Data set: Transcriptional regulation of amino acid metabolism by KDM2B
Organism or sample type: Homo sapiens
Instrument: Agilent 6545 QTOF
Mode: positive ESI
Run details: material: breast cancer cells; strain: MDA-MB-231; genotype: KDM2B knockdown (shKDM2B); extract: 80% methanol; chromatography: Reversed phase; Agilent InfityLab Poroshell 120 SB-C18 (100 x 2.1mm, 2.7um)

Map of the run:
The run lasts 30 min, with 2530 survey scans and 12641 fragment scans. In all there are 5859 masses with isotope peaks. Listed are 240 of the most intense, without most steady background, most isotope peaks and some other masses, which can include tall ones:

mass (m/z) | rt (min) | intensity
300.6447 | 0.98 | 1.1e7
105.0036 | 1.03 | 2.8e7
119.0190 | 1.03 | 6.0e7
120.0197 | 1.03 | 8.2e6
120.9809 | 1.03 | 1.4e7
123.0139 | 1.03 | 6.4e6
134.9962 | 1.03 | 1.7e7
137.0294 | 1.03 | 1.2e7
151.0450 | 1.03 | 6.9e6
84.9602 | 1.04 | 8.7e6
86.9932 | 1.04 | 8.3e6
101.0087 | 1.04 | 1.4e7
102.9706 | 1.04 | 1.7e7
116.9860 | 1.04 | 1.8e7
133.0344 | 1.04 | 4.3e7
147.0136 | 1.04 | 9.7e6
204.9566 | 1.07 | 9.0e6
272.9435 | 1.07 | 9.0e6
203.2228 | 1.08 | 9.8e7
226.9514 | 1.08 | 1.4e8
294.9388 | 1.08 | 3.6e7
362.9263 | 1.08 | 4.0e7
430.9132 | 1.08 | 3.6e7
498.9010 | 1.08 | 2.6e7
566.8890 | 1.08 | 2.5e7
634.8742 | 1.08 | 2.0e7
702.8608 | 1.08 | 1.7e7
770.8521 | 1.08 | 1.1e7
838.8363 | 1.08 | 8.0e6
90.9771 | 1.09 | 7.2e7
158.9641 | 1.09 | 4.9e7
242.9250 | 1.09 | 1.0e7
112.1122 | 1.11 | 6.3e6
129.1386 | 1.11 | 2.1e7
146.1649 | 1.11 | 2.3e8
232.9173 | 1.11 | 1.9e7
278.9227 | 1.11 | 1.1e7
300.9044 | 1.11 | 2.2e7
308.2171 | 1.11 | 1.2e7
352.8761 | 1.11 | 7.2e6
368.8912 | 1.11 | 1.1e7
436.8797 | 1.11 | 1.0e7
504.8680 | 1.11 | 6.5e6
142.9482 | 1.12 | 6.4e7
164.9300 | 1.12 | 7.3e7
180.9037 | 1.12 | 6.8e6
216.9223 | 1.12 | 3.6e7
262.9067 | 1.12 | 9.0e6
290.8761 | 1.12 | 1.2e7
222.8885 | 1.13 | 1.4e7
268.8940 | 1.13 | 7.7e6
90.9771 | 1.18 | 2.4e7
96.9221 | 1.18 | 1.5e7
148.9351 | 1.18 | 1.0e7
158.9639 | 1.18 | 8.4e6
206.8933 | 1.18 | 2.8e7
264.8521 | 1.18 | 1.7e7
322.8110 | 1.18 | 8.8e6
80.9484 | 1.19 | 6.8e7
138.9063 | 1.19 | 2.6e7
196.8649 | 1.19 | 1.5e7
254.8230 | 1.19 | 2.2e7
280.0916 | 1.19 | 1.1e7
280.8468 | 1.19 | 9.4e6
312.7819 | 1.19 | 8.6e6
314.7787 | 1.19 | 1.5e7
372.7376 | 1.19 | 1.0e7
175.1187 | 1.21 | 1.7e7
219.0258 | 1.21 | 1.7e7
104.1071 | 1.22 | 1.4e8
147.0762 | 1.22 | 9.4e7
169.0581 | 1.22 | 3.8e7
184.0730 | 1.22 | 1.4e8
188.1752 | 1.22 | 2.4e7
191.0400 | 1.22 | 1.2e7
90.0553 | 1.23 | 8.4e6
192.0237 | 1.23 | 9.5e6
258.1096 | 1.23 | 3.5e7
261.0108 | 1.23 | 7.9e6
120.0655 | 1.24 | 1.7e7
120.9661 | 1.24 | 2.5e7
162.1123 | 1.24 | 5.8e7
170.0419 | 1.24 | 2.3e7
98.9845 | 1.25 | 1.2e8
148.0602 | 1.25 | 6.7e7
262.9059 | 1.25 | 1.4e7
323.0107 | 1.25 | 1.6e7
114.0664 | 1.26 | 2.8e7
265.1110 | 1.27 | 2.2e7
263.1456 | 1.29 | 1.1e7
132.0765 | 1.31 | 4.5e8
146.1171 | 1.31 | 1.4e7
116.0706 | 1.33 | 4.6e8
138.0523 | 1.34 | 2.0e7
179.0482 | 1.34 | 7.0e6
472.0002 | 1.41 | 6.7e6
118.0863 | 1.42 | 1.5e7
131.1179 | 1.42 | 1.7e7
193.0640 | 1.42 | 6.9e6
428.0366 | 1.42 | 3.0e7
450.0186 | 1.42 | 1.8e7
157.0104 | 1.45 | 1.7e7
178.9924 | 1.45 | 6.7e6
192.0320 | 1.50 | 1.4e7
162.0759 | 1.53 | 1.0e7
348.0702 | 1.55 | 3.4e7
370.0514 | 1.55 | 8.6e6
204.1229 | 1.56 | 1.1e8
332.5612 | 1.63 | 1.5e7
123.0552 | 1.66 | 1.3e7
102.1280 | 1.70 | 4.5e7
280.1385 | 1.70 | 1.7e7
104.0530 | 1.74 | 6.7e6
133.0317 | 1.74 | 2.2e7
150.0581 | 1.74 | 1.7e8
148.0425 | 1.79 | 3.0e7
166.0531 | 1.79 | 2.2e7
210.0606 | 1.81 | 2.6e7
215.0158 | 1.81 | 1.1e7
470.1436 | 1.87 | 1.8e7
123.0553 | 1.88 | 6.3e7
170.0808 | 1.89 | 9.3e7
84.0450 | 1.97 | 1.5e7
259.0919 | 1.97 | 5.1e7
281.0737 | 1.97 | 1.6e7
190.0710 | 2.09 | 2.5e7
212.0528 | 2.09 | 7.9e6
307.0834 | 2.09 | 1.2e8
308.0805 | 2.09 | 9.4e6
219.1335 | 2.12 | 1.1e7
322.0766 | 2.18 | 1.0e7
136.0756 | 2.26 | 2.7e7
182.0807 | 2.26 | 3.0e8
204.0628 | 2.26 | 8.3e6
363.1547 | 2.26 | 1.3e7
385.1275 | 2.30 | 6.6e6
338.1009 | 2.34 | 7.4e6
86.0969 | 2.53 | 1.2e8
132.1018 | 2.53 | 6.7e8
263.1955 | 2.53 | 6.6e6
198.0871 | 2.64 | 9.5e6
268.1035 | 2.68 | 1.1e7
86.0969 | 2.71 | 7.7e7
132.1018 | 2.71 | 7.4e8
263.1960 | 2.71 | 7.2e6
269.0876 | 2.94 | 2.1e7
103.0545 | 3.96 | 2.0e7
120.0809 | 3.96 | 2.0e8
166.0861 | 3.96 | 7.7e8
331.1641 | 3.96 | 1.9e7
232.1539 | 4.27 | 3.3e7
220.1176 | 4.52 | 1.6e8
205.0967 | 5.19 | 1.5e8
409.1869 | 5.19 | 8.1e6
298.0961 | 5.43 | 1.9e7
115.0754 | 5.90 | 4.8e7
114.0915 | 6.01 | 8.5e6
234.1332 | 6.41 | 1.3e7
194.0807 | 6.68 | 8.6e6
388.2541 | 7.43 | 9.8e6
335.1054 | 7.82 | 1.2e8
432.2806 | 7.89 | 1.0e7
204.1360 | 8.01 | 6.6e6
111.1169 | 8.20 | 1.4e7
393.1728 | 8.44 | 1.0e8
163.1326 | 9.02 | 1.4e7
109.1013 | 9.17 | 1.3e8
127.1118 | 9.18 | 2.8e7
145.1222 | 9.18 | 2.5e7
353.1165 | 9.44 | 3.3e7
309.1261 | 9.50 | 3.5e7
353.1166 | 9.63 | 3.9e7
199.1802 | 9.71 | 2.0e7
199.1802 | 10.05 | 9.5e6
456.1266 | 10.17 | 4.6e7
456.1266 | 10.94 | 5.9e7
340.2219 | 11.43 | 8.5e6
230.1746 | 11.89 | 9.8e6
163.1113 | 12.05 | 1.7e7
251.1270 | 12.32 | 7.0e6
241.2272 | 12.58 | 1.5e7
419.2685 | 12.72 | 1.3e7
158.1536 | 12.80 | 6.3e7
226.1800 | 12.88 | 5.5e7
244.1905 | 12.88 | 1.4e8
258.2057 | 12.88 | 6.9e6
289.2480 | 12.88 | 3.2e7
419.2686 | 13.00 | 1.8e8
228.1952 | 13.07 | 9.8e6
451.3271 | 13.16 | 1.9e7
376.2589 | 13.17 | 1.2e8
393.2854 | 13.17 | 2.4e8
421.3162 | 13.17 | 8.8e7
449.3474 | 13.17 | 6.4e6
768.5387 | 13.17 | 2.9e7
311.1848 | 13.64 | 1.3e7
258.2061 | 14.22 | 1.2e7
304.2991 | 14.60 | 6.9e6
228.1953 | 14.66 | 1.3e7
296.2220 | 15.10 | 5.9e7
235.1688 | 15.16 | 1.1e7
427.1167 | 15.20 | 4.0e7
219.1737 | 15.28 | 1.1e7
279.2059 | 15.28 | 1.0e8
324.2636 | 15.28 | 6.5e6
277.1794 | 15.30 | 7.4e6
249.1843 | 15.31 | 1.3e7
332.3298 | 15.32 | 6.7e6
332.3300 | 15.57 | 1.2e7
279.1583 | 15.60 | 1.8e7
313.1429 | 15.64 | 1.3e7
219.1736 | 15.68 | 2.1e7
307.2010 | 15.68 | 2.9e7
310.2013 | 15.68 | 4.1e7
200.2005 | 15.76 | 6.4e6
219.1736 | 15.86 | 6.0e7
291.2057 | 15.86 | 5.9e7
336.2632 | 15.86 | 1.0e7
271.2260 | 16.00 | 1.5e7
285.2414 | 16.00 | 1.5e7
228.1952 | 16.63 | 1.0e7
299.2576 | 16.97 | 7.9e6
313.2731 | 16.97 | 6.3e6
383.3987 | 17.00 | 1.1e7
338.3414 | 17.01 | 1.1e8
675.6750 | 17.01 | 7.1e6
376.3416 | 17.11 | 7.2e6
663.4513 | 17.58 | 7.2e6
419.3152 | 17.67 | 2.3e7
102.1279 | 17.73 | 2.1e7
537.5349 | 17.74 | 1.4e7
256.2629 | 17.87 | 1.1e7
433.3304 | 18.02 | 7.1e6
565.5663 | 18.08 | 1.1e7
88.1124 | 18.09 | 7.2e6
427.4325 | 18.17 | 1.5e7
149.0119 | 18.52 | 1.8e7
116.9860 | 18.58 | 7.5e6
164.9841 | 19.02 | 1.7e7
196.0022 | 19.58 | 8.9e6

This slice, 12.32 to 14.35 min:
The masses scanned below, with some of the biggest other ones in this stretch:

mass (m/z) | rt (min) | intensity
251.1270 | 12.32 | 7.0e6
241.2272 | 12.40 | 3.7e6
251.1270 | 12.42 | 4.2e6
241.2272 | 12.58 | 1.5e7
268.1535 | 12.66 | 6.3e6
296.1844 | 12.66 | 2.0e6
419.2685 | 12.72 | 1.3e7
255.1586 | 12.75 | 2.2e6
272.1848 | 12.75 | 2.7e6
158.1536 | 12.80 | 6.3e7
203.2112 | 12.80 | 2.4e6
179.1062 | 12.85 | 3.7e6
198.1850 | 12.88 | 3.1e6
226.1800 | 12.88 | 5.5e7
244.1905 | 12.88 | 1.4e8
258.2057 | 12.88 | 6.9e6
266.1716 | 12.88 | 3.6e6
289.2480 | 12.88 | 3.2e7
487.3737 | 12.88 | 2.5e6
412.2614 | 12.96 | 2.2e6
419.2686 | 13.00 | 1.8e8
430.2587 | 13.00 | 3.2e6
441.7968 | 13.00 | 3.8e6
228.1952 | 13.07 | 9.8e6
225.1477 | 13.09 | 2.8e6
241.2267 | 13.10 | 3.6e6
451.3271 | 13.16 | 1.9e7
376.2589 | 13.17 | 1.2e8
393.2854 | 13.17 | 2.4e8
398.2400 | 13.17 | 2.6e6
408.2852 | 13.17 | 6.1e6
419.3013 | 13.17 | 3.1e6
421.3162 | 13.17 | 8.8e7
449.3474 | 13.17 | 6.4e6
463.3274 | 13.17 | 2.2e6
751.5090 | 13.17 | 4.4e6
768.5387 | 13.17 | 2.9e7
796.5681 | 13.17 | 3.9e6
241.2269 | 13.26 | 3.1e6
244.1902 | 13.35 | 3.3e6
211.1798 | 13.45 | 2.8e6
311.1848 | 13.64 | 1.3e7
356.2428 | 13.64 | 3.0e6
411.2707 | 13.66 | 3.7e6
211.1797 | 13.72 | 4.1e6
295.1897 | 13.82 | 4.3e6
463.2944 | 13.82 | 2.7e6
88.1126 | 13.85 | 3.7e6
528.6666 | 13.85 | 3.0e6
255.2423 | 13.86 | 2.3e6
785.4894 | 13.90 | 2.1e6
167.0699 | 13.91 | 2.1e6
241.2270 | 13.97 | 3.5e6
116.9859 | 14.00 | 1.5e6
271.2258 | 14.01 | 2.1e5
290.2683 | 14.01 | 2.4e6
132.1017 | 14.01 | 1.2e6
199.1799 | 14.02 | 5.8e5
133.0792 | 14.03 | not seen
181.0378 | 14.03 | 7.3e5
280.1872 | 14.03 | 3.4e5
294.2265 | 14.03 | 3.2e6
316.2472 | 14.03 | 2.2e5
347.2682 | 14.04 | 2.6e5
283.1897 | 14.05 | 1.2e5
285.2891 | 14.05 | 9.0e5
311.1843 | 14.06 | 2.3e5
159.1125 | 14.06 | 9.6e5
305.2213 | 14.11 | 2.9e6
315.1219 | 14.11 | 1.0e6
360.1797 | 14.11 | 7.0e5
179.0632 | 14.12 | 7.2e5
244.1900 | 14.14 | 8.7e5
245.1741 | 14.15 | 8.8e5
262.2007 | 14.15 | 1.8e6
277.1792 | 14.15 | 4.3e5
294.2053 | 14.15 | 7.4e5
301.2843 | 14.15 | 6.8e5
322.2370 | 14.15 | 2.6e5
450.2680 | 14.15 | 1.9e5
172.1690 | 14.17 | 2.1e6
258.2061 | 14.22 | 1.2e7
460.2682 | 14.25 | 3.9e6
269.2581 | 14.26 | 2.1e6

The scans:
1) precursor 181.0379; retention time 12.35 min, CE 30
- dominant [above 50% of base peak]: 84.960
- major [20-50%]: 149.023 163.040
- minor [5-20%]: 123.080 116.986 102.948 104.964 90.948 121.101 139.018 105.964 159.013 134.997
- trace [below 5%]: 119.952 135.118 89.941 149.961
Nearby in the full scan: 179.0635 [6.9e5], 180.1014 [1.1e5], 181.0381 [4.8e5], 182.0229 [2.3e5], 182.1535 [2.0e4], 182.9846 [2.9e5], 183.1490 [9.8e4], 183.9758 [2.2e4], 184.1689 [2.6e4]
Likely metal adduct ion.

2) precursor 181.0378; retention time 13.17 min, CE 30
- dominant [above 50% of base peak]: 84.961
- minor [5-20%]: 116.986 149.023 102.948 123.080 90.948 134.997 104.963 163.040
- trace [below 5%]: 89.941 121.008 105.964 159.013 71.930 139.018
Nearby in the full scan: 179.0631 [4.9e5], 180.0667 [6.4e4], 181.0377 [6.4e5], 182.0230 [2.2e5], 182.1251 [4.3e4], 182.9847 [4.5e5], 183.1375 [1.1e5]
Likely metal adduct ion.

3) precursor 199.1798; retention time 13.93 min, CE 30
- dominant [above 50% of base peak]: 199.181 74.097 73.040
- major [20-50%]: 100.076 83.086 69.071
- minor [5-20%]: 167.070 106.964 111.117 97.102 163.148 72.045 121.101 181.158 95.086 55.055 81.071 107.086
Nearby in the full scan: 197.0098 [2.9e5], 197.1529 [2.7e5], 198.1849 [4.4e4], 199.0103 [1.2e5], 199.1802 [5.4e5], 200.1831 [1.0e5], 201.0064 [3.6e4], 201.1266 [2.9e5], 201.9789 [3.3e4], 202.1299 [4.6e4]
C11H23N2O+; most likely C11H22N2O as [M+H]+. No structure assigned.
Ranked candidates for C11H22N2O [M+H]+: 3-cyclohexyl-1,1-diethylurea, CCN(CC)C(=O)NC1CCCCC1, p=0.10; not listed, p=0.90
Peaks: 55.055 = C4H7+; 69.071 = C5H9+; 72.045 = C3H6NO+; 73.040 = C2H5N2O+; 74.097 = C4H12N+; 81.071 = C6H9+; 83.086 = C6H11+; 95.086 = C7H11+; 97.102 = C7H13+; 100.076 = C5H10NO+; 107.086 = C8H11+; 111.117 = C8H15+; 121.101 = C9H13+; 199.181 = C11H23N2O+ precursor

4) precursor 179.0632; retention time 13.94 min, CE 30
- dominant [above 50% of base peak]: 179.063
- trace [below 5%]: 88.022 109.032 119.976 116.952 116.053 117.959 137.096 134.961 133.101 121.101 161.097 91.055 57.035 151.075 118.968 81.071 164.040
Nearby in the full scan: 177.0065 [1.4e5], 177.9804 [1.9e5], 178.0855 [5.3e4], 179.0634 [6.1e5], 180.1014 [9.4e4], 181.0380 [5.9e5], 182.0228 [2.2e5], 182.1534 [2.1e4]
Fragments with one fitting formula: 91.055 C7H7+. Possible markers: 91.055 (benzyl or tropylium).

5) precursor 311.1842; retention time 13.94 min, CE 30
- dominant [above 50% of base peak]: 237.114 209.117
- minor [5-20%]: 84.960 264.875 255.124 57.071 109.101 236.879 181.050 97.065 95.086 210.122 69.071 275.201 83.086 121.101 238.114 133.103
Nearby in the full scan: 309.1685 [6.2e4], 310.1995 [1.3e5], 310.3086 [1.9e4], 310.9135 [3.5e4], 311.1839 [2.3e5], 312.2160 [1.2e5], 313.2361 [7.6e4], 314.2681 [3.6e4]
C17H27O5+; most likely C17H26O5 as [M+H]+. No structure assigned. This scan alone may not settle the call.
Peaks: 57.071 = C4H9+; 69.071 = C5H9+; 83.086 = C6H11+; 95.086 = C7H11+; 97.065 = C6H9O+; 109.101 = C8H13+; 121.101 = C9H13+; 133.103 = C10H13+; 181.050 = C9H9O4+; 209.117 = C12H17O3+; 237.114 = C13H17O4+; 255.124 = C13H19O5+

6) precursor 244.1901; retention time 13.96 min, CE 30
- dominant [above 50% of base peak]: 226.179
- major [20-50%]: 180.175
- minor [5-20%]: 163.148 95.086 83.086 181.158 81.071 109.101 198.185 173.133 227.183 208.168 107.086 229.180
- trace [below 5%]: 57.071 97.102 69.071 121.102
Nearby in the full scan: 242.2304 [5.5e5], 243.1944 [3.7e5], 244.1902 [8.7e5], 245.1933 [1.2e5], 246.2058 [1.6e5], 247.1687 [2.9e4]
C13H26NO3+; most likely C13H25NO3 as [M+H]+. No structure assigned.

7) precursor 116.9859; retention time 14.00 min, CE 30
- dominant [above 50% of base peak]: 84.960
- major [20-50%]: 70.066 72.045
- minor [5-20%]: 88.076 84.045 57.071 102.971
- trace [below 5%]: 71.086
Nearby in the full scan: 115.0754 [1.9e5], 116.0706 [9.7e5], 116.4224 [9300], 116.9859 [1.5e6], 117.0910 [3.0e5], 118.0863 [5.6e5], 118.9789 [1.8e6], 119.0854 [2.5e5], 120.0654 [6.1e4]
Mass differences fit CH4O to 84.960.

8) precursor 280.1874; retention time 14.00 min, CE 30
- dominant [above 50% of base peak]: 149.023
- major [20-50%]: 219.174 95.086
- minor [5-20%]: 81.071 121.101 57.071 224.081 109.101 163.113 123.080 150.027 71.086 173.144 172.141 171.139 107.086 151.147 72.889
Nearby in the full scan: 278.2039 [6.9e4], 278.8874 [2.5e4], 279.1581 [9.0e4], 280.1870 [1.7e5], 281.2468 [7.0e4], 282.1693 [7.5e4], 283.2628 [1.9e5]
Ion formula C14H27NNaO3+; adduct and structure open. This ion alone may not settle the call.

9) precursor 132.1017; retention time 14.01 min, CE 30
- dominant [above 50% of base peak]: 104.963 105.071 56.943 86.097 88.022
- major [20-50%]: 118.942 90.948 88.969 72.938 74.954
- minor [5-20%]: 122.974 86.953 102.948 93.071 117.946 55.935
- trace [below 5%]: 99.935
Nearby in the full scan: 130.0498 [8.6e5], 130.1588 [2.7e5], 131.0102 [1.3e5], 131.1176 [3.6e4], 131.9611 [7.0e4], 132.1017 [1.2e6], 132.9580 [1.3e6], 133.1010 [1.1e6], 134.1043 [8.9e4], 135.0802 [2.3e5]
Ion formula C6H14NO2+; adduct and structure open. Some main peaks are unassigned, so the spectrum may be mixed.

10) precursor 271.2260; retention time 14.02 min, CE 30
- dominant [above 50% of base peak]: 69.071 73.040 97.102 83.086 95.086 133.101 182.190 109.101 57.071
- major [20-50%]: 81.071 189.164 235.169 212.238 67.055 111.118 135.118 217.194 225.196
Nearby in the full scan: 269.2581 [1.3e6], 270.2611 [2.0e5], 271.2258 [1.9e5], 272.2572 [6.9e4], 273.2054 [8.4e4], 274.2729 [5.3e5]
C16H31O3+; most likely C16H30O3 as [M+H]+. No structure assigned.
Peaks: 57.071 = C4H9+; 67.055 = C5H7+; 69.071 = C5H9+; 81.071 = C6H9+; 83.086 = C6H11+; 95.086 = C7H11+; 97.102 = C7H13+; 109.101 = C8H13+; 111.118 = C8H15+; 133.101 = C10H13+; 135.118 = C10H15+; 189.164 = C14H21+

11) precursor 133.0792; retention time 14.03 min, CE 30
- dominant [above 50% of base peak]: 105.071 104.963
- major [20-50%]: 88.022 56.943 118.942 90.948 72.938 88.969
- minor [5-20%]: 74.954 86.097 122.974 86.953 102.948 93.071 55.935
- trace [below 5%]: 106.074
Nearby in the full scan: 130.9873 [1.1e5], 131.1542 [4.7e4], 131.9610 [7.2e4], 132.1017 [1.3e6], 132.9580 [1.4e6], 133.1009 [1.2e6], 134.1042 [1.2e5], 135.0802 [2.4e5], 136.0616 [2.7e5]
Ion formula probably C5H13N2S+. Some main peaks are unassigned, so the spectrum may be mixed.

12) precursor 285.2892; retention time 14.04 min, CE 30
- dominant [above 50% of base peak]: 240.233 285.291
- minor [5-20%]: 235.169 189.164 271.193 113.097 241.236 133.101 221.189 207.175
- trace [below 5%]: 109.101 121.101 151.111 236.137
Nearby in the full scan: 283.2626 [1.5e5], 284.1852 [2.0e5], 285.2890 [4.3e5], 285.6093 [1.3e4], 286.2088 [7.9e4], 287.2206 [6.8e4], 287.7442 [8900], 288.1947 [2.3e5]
[M+H]+ of C17H36N2O; probably N-[3-(Dimethylamino)propyl]dodecanamide, CCCCCCCCCCCC(=O)NCCCN(C)C or a near isomer.
Peaks: 109.101 = C8H13+; 113.097 = C7H13O+; 121.101 = C9H13+; 133.101 = C10H13+; 151.111 = C10H15O+; 240.233 = C15H30NO+; 285.291 = C17H37N2O+ precursor

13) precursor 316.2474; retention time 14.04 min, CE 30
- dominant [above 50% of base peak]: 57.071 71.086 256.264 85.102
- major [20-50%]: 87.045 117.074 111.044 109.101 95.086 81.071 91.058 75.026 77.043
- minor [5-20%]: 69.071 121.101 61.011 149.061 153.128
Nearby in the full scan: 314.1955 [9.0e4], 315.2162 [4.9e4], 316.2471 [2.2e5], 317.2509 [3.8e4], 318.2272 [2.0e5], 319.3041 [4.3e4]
Ion formula probably C17H34NO4+.
Peaks: 57.071 = C4H9+; 69.071 = C5H9+; 71.086 = C5H11+; 81.071 = C6H9+; 85.102 = C6H13+; 87.045 = C4H7O2+; 95.086 = C7H11+; 109.101 = C8H13+; 111.044 = C6H7O2+; 121.101 = C9H13+; 149.061 = C9H9O2+; 153.128 = C10H17O+

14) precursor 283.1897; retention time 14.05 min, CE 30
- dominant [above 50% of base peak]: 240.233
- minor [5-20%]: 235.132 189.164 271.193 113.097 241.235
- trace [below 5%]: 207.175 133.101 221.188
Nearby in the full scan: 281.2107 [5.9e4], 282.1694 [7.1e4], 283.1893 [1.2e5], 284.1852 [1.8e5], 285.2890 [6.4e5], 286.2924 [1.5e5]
Ion formula probably C16H27O4+. This ion alone may not settle the call. Some main peaks are unassigned, so the spectrum may be mixed.

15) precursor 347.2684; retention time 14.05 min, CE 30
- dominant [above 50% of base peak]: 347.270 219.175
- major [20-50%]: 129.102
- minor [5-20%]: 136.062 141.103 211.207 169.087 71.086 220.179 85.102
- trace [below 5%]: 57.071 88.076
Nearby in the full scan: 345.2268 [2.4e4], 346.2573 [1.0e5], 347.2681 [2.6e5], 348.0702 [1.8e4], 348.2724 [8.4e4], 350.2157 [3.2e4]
Ion formula probably C21H35N2O2+.
Peaks: 57.071 = C4H9+; 71.086 = C5H11+; 85.102 = C6H13+; 88.076 = C4H10NO+; 129.102 = C6H13N2O+; 141.103 = C7H13N2O+; 211.207 = C14H27O+; 219.175 = C15H23O+; 347.270 = C21H35N2O2+ precursor

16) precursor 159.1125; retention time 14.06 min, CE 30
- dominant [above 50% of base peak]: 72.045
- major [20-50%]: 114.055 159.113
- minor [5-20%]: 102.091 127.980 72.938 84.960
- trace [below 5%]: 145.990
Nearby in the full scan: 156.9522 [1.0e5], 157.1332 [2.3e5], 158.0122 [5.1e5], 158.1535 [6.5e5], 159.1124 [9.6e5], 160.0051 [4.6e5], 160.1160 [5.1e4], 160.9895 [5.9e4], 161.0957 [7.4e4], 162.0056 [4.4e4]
[M+H]+ of C7H14N2O2; best candidate, uncertain: N,N-dimethylmorpholine-4-carboxamide, CN(C)C(=O)N1CCOCC1.
Ranked candidates for C7H14N2O2 [M+H]+: N,N-dimethylmorpholine-4-carboxamide, CN(C)C(=O)N1CCOCC1, p=0.55; not listed, p=0.45
Peaks: 72.045 = C3H6NO+; 102.091 = C5H12NO+; 114.055 = C5H8NO2+; 159.113 = C7H15N2O2+ precursor

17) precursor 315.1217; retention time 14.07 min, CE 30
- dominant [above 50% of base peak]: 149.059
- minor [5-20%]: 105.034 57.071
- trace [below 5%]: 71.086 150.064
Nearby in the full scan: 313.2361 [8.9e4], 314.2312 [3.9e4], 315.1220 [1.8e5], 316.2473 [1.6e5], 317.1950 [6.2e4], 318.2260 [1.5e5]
[M+H]+ of C18H18O5, probably Diethylene glycol dibenzoate, O=C(OCCOCCOC(=O)c1ccccc1)c1ccccc1.
Ranked candidates for C18H18O5 [M+H]+: Diethylene glycol dibenzoate, O=C(OCCOCCOC(=O)c1ccccc1)c1ccccc1, p=0.82; not listed, p=0.18
Peaks: 57.071 = C4H9+; 71.086 = C5H11+; 105.034 = C7H5O+ benzoyl; 149.059 = C9H9O2+ (piece *CCOC(=O)c1ccccc1)

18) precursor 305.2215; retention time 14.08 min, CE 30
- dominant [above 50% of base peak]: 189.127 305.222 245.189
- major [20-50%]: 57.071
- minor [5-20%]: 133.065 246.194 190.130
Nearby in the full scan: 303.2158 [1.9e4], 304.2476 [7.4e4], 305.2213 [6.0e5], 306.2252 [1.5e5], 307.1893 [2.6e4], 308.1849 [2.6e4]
Ion formula probably C18H29N2O2+. This ion alone may not settle the call.

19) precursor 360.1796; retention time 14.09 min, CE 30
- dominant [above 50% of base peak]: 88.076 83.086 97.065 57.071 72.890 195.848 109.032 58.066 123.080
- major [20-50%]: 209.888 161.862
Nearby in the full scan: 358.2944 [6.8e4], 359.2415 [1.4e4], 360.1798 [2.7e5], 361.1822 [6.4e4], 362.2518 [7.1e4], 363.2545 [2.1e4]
Ion formula probably C20H26NO5+.
Peaks: 57.071 = C4H9+; 83.086 = C6H11+; 88.076 = C4H10NO+; 97.065 = C6H9O+; 123.080 = C8H11O+

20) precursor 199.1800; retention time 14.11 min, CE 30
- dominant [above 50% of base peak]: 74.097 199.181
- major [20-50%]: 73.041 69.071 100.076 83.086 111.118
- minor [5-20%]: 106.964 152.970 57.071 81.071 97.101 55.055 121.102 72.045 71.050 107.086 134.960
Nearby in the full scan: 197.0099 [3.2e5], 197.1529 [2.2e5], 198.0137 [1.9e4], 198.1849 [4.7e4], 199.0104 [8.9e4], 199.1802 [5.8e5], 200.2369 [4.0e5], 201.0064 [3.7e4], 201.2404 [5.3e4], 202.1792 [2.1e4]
C11H23N2O+; most likely C11H22N2O as [M+H]+. No structure assigned.
Ranked candidates for C11H22N2O [M+H]+: 3-cyclohexyl-1,1-diethylurea, CCN(CC)C(=O)NC1CCCCC1, p=0.10; not listed, p=0.90
Peaks: 55.055 = C4H7+; 57.071 = C4H9+; 69.071 = C5H9+; 71.050 = C4H7O+; 72.045 = C3H6NO+; 73.041 = C2H5N2O+; 74.097 = C4H12N+; 81.071 = C6H9+; 83.086 = C6H11+; 97.101 = C7H13+; 100.076 = C5H10NO+; 107.086 = C8H11+; 111.118 = C8H15+; 121.102 = C9H13+; 199.181 = C11H23N2O+ precursor

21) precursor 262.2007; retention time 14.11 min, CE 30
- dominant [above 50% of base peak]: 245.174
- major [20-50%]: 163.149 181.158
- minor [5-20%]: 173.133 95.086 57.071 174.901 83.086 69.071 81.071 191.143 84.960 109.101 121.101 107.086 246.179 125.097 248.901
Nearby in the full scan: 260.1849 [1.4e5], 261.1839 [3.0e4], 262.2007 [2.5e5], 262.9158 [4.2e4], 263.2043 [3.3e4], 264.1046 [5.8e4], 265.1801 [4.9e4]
Ion formula C13H28NO4+; adduct and structure open. Likely class: Fatty Acyls.
Peaks: 57.071 = C4H9+; 69.071 = C5H9+; 81.071 = C6H9+; 83.086 = C6H11+; 95.086 = C7H11+; 107.086 = C8H11+; 109.101 = C8H13+; 121.101 = C9H13+; 125.097 = C8H13O+; 163.149 = C12H19+; 173.133 = C13H17+; 181.158 = C12H21O+; 191.143 = C13H19O+

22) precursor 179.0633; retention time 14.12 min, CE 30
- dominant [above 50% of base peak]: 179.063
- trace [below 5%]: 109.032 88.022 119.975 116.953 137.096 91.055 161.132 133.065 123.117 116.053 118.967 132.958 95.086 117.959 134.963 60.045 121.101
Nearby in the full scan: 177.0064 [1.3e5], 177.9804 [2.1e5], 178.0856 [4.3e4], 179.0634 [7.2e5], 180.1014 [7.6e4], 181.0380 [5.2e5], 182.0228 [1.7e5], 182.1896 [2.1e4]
Fragments with one fitting formula: 91.055 C7H7+. Possible markers: 91.055 (benzyl or tropylium).

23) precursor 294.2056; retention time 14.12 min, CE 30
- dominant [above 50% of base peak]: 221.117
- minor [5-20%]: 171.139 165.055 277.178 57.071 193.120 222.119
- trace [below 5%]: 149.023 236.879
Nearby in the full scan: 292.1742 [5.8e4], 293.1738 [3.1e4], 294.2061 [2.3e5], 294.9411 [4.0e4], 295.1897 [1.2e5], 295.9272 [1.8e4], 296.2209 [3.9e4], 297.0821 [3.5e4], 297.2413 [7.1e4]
C17H28NO3+; most likely C17H24O3 as [M+NH4]+. No structure assigned.
Peaks: 57.071 = C4H9+; 149.023 = C8H5O3+; 165.055 = C9H9O3+; 171.139 = C10H19O2+; 221.117 = C13H17O3+

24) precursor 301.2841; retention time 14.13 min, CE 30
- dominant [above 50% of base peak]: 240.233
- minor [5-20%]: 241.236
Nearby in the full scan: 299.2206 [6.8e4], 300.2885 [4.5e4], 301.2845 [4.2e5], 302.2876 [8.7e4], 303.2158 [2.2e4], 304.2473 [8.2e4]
[M+H]+ of C17H36N2O2; probably lauramidopropyl dimethylamine oxide, CCCCCCCCCCCC(=O)NCCC[N+](C)(C)[O-] or a near isomer. Likely class: Fatty Acyls.
Peaks: 240.233 = C15H30NO+

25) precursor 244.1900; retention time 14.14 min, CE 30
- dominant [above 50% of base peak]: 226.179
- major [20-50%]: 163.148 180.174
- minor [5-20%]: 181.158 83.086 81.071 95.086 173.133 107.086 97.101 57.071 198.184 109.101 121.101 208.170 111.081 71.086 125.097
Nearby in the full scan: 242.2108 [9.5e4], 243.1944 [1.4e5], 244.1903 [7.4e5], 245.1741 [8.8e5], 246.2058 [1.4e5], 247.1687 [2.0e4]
C13H26NO3+; most likely C13H25NO3 as [M+H]+. No structure assigned. Likely class: Fatty Acyls.
Ranked candidates for C13H25NO3 [M+H]+: 13-amino-13-oxotridecanoic acid, NC(=O)CCCCCCCCCCCC(=O)O (in silico), p=0.21; not listed, p=0.79
Peaks: 57.071 = C4H9+; 71.086 = C5H11+; 81.071 = C6H9+; 83.086 = C6H11+; 95.086 = C7H11+; 97.101 = C7H13+; 107.086 = C8H11+; 109.101 = C8H13+; 111.081 = C7H11O+; 121.101 = C9H13+; 125.097 = C8H13O+; 163.148 = C12H19+; 173.133 = C13H17+; 180.174 = C12H22N+; 208.170 = C13H22NO+

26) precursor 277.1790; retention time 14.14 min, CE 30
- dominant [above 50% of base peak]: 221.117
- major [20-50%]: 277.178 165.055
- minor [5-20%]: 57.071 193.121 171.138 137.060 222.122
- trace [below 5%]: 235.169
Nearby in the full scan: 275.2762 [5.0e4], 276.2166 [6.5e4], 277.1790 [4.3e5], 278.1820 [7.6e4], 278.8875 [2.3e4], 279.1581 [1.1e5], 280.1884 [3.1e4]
Comes out with scan 23, and together they fit one molecule, C17H24O3, as [M+NH4]+ there and [M+H]+ here. That would make the ion C17H25O3+.
Peaks: 57.071 = C4H9+; 137.060 = C8H9O2+; 165.055 = C9H9O3+; 171.138 = C10H19O2+; 221.117 = C13H17O3+; 235.169 = C15H23O2+; 277.178 = C17H25O3+ precursor

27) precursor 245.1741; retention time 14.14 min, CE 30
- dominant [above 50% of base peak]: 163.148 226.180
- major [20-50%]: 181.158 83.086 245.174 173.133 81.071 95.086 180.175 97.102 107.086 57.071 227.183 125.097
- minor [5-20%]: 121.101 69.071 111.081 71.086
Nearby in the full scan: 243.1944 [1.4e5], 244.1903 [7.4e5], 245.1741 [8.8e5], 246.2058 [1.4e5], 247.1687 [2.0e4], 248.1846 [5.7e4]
[M+H]+ of C13H24O4; a weak lead is Brassylic acid, O=C(O)CCCCCCCCCCCC(=O)O or something close to it.
Ranked candidates for C13H24O4 [M+H]+: Brassylic acid, O=C(O)CCCCCCCCCCCC(=O)O, p=0.48; not listed, p=0.52
Peaks: 57.071 = C4H9+; 69.071 = C5H9+; 71.086 = C5H11+; 81.071 = C6H9+; 83.086 = C6H11+; 95.086 = C7H11+; 97.102 = C7H13+; 107.086 = C8H11+; 111.081 = C7H11O+; 121.101 = C9H13+; 125.097 = C8H13O+; 163.148 = C12H19+; 173.133 = C13H17+; 245.174 = C13H25O4+ precursor

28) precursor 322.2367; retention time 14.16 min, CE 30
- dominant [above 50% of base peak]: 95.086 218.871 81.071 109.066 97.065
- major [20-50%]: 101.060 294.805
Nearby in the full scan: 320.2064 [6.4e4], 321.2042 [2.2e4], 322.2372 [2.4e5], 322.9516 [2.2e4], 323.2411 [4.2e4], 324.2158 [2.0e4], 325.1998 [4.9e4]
C19H32NO3+; most likely C19H28O3 as [M+NH4]+. No structure assigned.
Ranked candidates for C19H28O3 [M+NH4]+: 6beta-hydroxytestosterone, CC12CCC(=O)C=C1C(O)CC1C2CCC2(C)C(O)CCC12, p=0.44; 11beta,17beta-dihydroxyandrost-4-ene-3-one, CC12CCC(=O)C=C1CCC1C2C(O)CC2(C)C(O)CCC12, p=0.15; CC12CCC(O)C1C1CC(O)C3=CC(=O)CCC3(C)C1CC2, p=0.04; not listed, p=0.37
Peaks: 81.071 = C6H9+; 95.086 = C7H11+; 97.065 = C6H9O+; 101.060 = C5H9O2+; 109.066 = C7H9O+

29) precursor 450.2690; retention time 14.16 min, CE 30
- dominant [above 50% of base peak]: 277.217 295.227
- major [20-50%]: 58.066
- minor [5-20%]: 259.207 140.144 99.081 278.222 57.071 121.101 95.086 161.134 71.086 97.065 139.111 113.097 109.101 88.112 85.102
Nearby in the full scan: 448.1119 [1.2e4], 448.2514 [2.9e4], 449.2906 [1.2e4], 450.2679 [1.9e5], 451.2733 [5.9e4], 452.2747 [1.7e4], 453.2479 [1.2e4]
Ranked ion formulas (unconfirmed): C21H40NO9+ 0.87. If C21H40NO9+: fragment formulas: 295.227 C18H31O3+, 277.217 C18H29O2+, 259.207 C18H27O+, 161.134 C12H17+, 139.111 C9H15O+, 121.101 C9H13+, 113.097 C7H13O+, 109.101 C8H13+, 99.081 C6H11O+, 97.065 C6H9O+, 95.086 C7H11+, 85.102 C6H13+, 71.086 C5H11+, 57.071 C4H9+.

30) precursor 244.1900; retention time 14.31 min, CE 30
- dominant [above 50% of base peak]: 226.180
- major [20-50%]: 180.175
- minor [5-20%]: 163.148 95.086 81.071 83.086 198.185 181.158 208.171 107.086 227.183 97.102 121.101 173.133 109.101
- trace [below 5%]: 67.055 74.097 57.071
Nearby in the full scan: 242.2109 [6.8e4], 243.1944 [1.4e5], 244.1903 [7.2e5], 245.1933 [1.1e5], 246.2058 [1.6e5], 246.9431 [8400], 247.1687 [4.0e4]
C13H26NO3+; most likely C13H25NO3 as [M+H]+. No structure assigned.

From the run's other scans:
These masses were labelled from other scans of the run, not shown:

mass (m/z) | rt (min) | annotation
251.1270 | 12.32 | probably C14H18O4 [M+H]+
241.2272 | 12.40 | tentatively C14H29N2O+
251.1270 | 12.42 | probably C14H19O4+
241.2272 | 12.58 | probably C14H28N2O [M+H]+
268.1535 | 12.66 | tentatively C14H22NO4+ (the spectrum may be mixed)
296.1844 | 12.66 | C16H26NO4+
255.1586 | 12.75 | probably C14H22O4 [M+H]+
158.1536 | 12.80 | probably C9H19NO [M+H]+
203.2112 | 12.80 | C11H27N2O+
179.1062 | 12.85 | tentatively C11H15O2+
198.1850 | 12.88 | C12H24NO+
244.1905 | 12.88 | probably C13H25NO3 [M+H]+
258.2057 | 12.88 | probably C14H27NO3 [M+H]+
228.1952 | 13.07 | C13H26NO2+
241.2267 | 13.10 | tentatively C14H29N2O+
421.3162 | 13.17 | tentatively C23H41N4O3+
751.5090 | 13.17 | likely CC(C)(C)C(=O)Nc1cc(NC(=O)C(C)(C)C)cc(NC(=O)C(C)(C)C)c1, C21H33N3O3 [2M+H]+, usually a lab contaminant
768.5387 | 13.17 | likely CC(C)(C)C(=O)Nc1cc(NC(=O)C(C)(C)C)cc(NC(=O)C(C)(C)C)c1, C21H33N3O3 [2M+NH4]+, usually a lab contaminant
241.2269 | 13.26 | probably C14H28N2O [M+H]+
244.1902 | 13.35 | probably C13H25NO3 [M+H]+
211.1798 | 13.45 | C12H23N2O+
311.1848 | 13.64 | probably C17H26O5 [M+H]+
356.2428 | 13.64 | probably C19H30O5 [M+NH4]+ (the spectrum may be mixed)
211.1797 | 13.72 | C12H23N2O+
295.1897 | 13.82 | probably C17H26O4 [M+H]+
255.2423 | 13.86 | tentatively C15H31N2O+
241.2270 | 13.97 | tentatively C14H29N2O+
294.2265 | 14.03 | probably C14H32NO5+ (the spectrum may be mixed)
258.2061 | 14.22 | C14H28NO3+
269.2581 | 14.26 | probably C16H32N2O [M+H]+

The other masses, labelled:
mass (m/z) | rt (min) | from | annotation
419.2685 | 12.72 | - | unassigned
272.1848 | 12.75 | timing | probably [M+NH4]+ of the molecule that gives 255.1586 (C14H22O4)
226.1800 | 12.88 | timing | probably [M+H-H2O]+ of the molecule that gives 244.1905 (C13H25NO3)
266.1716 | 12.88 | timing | probably [M+Na]+ of the molecule that gives 244.1905 (C13H25NO3)
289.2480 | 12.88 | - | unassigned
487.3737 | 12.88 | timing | probably [2M+H]+ of the molecule that gives 244.1905 (C13H25NO3)
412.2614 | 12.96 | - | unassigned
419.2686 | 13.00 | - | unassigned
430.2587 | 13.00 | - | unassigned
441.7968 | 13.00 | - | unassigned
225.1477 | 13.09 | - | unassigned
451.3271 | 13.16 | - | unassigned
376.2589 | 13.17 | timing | probably [M+H]+ of the molecule that gives 768.5387 (C21H33N3O3), usually a lab contaminant
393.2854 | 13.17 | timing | probably [M+NH4]+ of the molecule that gives 768.5387 (C21H33N3O3), usually a lab contaminant
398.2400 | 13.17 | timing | probably [M+Na]+ of the molecule that gives 751.5090 (C21H33N3O3), usually a lab contaminant
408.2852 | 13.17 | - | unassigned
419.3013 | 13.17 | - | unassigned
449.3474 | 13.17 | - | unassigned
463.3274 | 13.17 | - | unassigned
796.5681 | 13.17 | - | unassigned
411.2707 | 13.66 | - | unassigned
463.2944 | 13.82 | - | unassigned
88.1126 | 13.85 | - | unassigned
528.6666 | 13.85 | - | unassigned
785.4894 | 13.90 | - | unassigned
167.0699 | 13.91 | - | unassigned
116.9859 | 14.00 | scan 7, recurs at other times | unassigned (perhaps background, or a peak's tail)
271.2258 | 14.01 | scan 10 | probably C16H30O3 [M+H]+
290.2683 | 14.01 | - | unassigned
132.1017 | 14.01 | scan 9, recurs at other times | probably C6H14NO2+ (the spectrum may be mixed) (perhaps background, or a peak's tail)
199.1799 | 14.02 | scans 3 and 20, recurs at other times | probably C11H22N2O [M+H]+ (perhaps background, or a peak's tail)
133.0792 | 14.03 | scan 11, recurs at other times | tentatively C5H13N2S+ (the spectrum may be mixed) (not in the survey scan, so doubtful) (perhaps background, or a peak's tail)
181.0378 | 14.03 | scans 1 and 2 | probably a metal adduct ion
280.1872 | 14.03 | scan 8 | probably C14H27NNaO3+
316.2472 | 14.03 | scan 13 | tentatively C17H34NO4+
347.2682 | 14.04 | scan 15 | tentatively C21H35N2O2+
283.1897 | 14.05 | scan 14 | tentatively C16H27O4+ (the spectrum may be mixed)
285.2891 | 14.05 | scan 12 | likely N-[3-(Dimethylamino)propyl]dodecanamide or an isomer, C17H36N2O [M+H]+, usually a lab contaminant
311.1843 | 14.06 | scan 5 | probably C17H26O5 [M+H]+
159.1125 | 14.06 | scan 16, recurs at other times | tentatively N,N-dimethylmorpholine-4-carboxamide, C7H14N2O2 [M+H]+ (perhaps background, or a peak's tail)
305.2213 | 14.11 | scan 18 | tentatively C18H29N2O2+
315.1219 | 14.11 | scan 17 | likely Diethylene glycol dibenzoate, C18H18O5 [M+H]+, usually a lab contaminant
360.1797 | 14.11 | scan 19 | tentatively C20H26NO5+
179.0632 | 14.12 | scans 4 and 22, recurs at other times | unassigned (perhaps background, or a peak's tail)
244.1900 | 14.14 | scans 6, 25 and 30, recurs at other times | probably C13H25NO3 [M+H]+ (perhaps background, or a peak's tail)
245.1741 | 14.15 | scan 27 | tentatively Brassylic acid or an isomer, C13H24O4 [M+H]+, usually a lab contaminant
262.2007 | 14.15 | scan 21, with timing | probably [M+NH4]+ of the molecule that gives 245.1741 (tentatively Brassylic acid or an isomer), usually a lab contaminant
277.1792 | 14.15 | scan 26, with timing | probably [M+H]+ of the molecule that gives 294.2053 (C17H24O3)
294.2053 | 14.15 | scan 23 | probably C17H24O3 [M+NH4]+
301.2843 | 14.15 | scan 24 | likely lauramidopropyl dimethylamine oxide or an isomer, C17H36N2O2 [M+H]+, usually a lab contaminant
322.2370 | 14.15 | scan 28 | probably C19H28O3 [M+NH4]+
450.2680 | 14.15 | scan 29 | unassigned
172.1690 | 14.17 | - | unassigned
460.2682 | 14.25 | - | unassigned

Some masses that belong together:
- At 12.75 min, 2 masses probably come from one molecule, C14H22O4: 255.1586 [M+H]+ and 272.1848 [M+NH4]+.
- At 12.88 min, 4 masses probably come from one molecule, C13H25NO3: 244.1905 [M+H]+, 266.1716 [M+Na]+, 226.1800 [M+H-H2O]+ and 487.3737 [2M+H]+.
- At 13.17 min, 3 masses probably come from one molecule, likely CC(C)(C)C(=O)Nc1cc(NC(=O)C(C)(C)C)cc(NC(=O)C(C)(C)C)c1 (C21H33N3O3), usually a lab contaminant: 768.5387 [2M+NH4]+, 376.2589 [M+H]+ and 393.2854 [M+NH4]+.
- At 13.17 min, 2 masses probably come from one molecule, likely CC(C)(C)C(=O)Nc1cc(NC(=O)C(C)(C)C)cc(NC(=O)C(C)(C)C)c1 (C21H33N3O3), usually a lab contaminant: 751.5090 [2M+H]+ and 398.2400 [M+Na]+.
- At 14.15 min, 2 masses probably come from one molecule, tentatively Brassylic acid or an isomer (C13H24O4), usually a lab contaminant: 245.1741 [M+H]+ and 262.2007 [M+NH4]+.
- At 14.15 min, 2 masses probably come from one molecule, C17H24O3: 294.2053 [M+NH4]+ and 277.1792 [M+H]+.